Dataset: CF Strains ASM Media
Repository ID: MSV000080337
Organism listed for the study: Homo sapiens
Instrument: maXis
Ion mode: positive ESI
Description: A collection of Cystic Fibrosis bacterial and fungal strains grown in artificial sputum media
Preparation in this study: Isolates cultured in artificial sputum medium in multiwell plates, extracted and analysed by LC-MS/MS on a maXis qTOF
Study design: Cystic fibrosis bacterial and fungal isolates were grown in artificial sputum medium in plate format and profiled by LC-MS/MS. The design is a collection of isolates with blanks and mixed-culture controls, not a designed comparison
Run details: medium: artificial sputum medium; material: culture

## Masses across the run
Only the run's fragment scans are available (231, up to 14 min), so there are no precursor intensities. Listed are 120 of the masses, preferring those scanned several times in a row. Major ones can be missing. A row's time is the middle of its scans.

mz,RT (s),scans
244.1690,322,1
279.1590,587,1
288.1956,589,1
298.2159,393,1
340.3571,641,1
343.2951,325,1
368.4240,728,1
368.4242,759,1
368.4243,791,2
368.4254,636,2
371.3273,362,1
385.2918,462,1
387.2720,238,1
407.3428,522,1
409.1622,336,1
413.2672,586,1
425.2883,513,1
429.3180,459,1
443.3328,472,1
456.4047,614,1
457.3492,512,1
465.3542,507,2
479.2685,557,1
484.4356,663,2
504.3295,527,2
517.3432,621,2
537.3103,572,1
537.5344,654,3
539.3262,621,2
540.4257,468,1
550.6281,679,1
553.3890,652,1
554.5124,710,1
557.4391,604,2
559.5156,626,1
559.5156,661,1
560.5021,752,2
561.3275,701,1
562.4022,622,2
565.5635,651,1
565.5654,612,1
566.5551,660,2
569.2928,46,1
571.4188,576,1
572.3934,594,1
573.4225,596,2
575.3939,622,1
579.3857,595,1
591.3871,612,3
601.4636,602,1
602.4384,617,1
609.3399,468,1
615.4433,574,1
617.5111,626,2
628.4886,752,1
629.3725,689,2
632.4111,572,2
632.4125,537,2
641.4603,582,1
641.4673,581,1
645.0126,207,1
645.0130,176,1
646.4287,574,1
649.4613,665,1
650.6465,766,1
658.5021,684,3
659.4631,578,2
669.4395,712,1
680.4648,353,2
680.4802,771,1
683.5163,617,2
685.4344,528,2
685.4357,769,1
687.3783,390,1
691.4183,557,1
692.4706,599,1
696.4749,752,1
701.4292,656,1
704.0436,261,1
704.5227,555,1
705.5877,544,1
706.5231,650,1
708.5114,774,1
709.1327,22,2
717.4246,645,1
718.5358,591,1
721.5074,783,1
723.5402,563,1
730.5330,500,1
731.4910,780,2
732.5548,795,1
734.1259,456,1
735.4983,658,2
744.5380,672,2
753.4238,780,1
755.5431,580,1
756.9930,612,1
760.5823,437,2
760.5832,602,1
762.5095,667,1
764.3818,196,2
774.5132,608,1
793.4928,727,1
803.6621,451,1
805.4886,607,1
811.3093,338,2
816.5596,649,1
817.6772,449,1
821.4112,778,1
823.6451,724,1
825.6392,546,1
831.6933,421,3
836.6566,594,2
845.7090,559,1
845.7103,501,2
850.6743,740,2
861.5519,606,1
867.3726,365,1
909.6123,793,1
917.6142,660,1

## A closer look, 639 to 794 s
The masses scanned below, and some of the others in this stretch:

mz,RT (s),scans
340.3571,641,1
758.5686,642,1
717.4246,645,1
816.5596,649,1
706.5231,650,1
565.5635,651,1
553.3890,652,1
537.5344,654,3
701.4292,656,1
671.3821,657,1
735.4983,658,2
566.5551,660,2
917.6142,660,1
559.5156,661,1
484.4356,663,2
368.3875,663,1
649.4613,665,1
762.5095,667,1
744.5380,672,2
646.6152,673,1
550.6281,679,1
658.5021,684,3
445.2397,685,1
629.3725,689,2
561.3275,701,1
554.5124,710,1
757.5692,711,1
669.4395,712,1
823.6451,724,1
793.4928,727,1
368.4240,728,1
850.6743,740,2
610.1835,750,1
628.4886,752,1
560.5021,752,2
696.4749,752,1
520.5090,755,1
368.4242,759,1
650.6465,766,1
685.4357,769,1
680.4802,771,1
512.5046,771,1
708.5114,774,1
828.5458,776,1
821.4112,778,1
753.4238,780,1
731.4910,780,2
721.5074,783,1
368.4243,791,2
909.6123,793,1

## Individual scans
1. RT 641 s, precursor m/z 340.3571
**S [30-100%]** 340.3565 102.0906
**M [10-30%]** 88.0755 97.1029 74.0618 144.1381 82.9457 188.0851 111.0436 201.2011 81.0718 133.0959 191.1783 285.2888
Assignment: Tentative composition C22H46NO+.

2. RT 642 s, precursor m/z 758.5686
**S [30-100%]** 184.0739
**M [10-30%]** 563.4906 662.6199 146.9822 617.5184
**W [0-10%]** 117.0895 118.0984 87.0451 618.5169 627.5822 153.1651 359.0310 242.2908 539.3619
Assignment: Probably PC 34:2, C42H80NO8P, as [M+H]+. Confidence 0.82.
Fragment ions:
627.5822 = C39H80O3P+
617.5184 = C39H69O5+
184.0739 = C5H15NO4P+
153.1651 = C11H21+
87.0451 = C4H7O2+

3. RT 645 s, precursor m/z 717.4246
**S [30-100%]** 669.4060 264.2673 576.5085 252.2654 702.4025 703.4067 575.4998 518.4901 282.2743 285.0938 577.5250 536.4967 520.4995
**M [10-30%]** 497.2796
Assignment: Unassigned.

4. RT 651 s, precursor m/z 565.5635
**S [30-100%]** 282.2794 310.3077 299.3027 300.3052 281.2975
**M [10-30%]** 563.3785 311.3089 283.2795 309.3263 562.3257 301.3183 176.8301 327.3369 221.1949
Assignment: Composition C36H73N2O2+; not identified further. A better scan would help confirm this. Some main peaks are unassigned, so the spectrum may be mixed.

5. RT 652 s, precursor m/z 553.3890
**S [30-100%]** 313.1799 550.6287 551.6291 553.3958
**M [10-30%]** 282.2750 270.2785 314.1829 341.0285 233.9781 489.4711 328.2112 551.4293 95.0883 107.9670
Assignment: Tentative composition C33H54NaO5+. A better scan would help confirm this. Some main peaks are unassigned, so the spectrum may be mixed.

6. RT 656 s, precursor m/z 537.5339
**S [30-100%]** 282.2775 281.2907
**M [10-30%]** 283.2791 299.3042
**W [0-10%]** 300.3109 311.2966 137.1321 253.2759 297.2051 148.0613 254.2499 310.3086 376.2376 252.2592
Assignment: Likely formula C34H68N2O2 ([M+H]+, ion C34H69N2O2+). A better scan would help confirm this. Confidence 0.78.
Candidates for C34H68N2O2 [M+H]+, with the chance of each:
N-[2-(hexadecanoylamino)ethyl]hexadecanamide, CCCCCCCCCCCCCCCC(=O)NCCNC(=O)CCCCCCCCCCCCCCC, p=27%
none of these, p=73%
Fragment ions:
311.2966 = C20H39O2+
310.3086 = C20H40NO+
299.3042 = C18H39N2O+
282.2775 = C18H36NO+
254.2499 = C16H32NO+
137.1321 = C10H17+

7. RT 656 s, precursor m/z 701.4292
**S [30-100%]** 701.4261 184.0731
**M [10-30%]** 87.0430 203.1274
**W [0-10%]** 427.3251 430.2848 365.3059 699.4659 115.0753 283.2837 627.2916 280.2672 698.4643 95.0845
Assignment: Small ions: 87.0430 C4H7O2+.

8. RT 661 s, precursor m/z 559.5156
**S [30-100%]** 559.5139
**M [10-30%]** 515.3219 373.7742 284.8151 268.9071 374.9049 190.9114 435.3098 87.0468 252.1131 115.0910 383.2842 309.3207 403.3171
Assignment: Tentative composition C34H68N2NaO2+. Another ion of the same compound would help confirm this. Some main peaks are unassigned, so the spectrum may be mixed.

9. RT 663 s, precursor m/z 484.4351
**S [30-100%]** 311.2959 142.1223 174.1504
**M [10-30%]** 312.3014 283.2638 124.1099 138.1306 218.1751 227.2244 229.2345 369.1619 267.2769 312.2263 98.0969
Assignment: Tentative composition C29H58NO4+. Confidence 0.82.
Fragment ions:
311.2959 = C20H39O2+
283.2638 = C18H35O2+
218.1751 = C11H24NO3+
142.1223 = C8H16NO+
98.0969 = C6H12N+

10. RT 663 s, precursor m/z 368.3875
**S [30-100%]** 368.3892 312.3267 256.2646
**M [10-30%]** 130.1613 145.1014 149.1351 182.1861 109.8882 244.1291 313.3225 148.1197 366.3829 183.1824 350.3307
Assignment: Tentative composition C24H50NO+. A better scan would help confirm this.

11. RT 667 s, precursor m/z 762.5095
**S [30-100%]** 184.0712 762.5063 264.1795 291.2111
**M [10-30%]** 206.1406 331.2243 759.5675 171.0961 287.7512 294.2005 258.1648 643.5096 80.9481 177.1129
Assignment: Tentative composition C43H73NO8P+. A better scan would help confirm this.

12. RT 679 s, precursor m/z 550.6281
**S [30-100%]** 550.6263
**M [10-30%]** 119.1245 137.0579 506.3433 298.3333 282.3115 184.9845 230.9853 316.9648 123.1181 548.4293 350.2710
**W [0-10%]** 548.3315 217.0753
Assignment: Tentative composition C38H80N+. A better scan would help confirm this.

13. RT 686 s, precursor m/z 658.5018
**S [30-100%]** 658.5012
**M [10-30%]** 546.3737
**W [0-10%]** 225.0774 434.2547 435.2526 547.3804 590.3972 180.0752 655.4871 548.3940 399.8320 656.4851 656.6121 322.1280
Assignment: Tentative composition C38H69NNaO6+. Another ion of the same compound would help confirm this.

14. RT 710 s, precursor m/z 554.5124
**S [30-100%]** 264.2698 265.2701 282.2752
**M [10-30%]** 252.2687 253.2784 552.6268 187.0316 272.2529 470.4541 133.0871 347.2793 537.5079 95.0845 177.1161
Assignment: Probably Cer 34:1;O3, C34H67NO4, as [M+H]+. Confidence 0.75.
Fragment ions:
470.4541 = C29H60NO3+ (C5H8O lost)
264.2698 = C18H34N+
252.2687 = C17H34N+
95.0845 = C7H11+

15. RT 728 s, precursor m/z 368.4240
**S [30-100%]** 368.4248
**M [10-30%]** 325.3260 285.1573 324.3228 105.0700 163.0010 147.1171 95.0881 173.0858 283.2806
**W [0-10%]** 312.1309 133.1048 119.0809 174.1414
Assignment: Tentative composition C25H54N+. A better scan would help confirm this.

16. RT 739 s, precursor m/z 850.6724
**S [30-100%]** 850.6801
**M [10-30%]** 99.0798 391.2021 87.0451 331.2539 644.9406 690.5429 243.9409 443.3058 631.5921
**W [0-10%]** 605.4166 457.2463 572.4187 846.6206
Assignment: Composition C48H93NNaO9+; not identified further. Another ion of the same compound would help confirm this.

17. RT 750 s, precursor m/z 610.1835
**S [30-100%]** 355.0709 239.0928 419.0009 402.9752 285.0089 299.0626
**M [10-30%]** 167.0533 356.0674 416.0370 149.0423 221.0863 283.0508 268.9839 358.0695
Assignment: Likely siloxane background ion. A better scan would help confirm this. Confidence 0.93.

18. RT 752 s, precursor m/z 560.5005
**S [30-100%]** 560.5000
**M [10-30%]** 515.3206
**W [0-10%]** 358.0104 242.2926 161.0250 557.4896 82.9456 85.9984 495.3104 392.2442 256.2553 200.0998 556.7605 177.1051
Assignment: Tentative composition C34H67NNaO3+. Another ion of the same compound would help confirm this.

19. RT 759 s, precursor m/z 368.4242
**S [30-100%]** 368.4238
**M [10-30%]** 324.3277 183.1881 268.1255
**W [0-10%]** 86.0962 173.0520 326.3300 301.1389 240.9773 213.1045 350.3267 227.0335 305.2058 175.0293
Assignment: Tentative composition C25H54N+. A better scan would help confirm this.

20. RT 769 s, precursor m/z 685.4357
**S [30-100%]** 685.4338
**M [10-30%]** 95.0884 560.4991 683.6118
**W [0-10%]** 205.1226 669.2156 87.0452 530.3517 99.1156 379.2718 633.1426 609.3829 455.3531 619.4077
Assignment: Composition C42H63NaO4P+; not identified further. Another ion of the same compound would help confirm this.

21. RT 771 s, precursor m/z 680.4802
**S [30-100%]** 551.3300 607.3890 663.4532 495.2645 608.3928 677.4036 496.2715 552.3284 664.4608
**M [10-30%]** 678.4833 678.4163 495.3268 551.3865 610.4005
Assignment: Tentative composition C42H67NO4P+. Confidence 0.60. Class: Organic phosphoric acids and derivatives.
Fragment ions:
663.4532 = C42H64O4P+ (NH3 lost)
610.4005 = C37H57NO4P+ (C5H10 lost)
607.3890 = C38H56O4P+ (C4H11N lost)
552.3284 = C33H47NO4P+
551.3300 = C34H48O4P+
495.2645 = C30H40O4P+

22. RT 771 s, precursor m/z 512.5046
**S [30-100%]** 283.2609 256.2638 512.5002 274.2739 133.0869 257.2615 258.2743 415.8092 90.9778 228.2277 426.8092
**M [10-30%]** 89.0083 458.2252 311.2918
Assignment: Tentative composition C32H66NO3+. Some main peaks are unassigned, so the spectrum may be mixed.

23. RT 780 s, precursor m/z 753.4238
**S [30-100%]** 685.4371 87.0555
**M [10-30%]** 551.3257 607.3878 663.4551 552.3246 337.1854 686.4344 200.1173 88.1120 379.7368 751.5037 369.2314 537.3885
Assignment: Small ions: 88.1120 C5H14N+, 87.0555 C3H7N2O+. Tentative formulas, best first: C36H61N6O9S+ 0.20.

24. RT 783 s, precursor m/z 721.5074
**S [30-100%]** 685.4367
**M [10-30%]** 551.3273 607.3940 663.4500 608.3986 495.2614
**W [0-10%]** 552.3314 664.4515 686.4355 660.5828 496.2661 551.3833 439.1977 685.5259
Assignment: Tentative composition C38H74O10P+. A better scan would help confirm this. Some main peaks are unassigned, so the spectrum may be mixed.

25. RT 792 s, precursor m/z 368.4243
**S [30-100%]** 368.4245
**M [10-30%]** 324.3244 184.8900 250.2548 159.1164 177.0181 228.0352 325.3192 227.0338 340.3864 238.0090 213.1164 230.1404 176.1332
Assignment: Tentative composition C25H54N+. A better scan would help confirm this. Some main peaks are unassigned, so the spectrum may be mixed.

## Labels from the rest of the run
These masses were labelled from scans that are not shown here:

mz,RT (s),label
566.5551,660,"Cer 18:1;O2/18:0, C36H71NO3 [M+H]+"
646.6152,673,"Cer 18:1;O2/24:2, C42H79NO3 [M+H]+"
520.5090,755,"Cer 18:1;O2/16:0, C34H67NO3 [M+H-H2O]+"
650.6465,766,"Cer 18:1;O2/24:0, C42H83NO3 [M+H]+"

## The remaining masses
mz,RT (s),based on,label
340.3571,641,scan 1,tentatively C22H46NO+
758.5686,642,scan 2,"likely PC 34:2, C42H80NO8P [M+H]+"
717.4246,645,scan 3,no label
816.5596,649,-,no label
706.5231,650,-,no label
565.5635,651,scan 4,probably C36H73N2O2+ (the spectrum may be mixed)
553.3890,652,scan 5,tentatively C33H54NaO5+ (the spectrum may be mixed)
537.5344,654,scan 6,probably C34H68N2O2 [M+H]+
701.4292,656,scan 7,no label
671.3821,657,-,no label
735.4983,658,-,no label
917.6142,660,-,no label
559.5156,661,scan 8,tentatively C34H68N2NaO2+ (the spectrum may be mixed)
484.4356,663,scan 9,tentatively C29H58NO4+
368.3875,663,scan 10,tentatively C24H50NO+
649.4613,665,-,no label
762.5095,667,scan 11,tentatively C43H73NO8P+
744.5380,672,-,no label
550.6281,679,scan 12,tentatively C38H80N+
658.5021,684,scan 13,tentatively C38H69NNaO6+
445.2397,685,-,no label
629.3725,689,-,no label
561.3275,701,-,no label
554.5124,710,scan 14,"likely Cer 34:1;O3, C34H67NO4 [M+H]+"
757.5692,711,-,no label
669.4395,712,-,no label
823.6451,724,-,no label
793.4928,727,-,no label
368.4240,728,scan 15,tentatively C25H54N+
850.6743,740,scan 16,probably C48H93NNaO9+
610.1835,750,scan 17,probably a siloxane background ion
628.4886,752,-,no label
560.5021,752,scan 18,tentatively C34H67NNaO3+
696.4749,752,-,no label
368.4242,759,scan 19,tentatively C25H54N+
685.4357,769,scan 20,probably C42H63NaO4P+
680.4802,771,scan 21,tentatively C42H67NO4P+
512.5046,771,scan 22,tentatively C32H66NO3+ (the spectrum may be mixed)
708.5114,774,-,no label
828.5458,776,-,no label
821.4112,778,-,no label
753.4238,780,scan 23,no label
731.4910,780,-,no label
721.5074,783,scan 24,tentatively C38H74O10P+ (the spectrum may be mixed)
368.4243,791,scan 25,tentatively C25H54N+ (the spectrum may be mixed)
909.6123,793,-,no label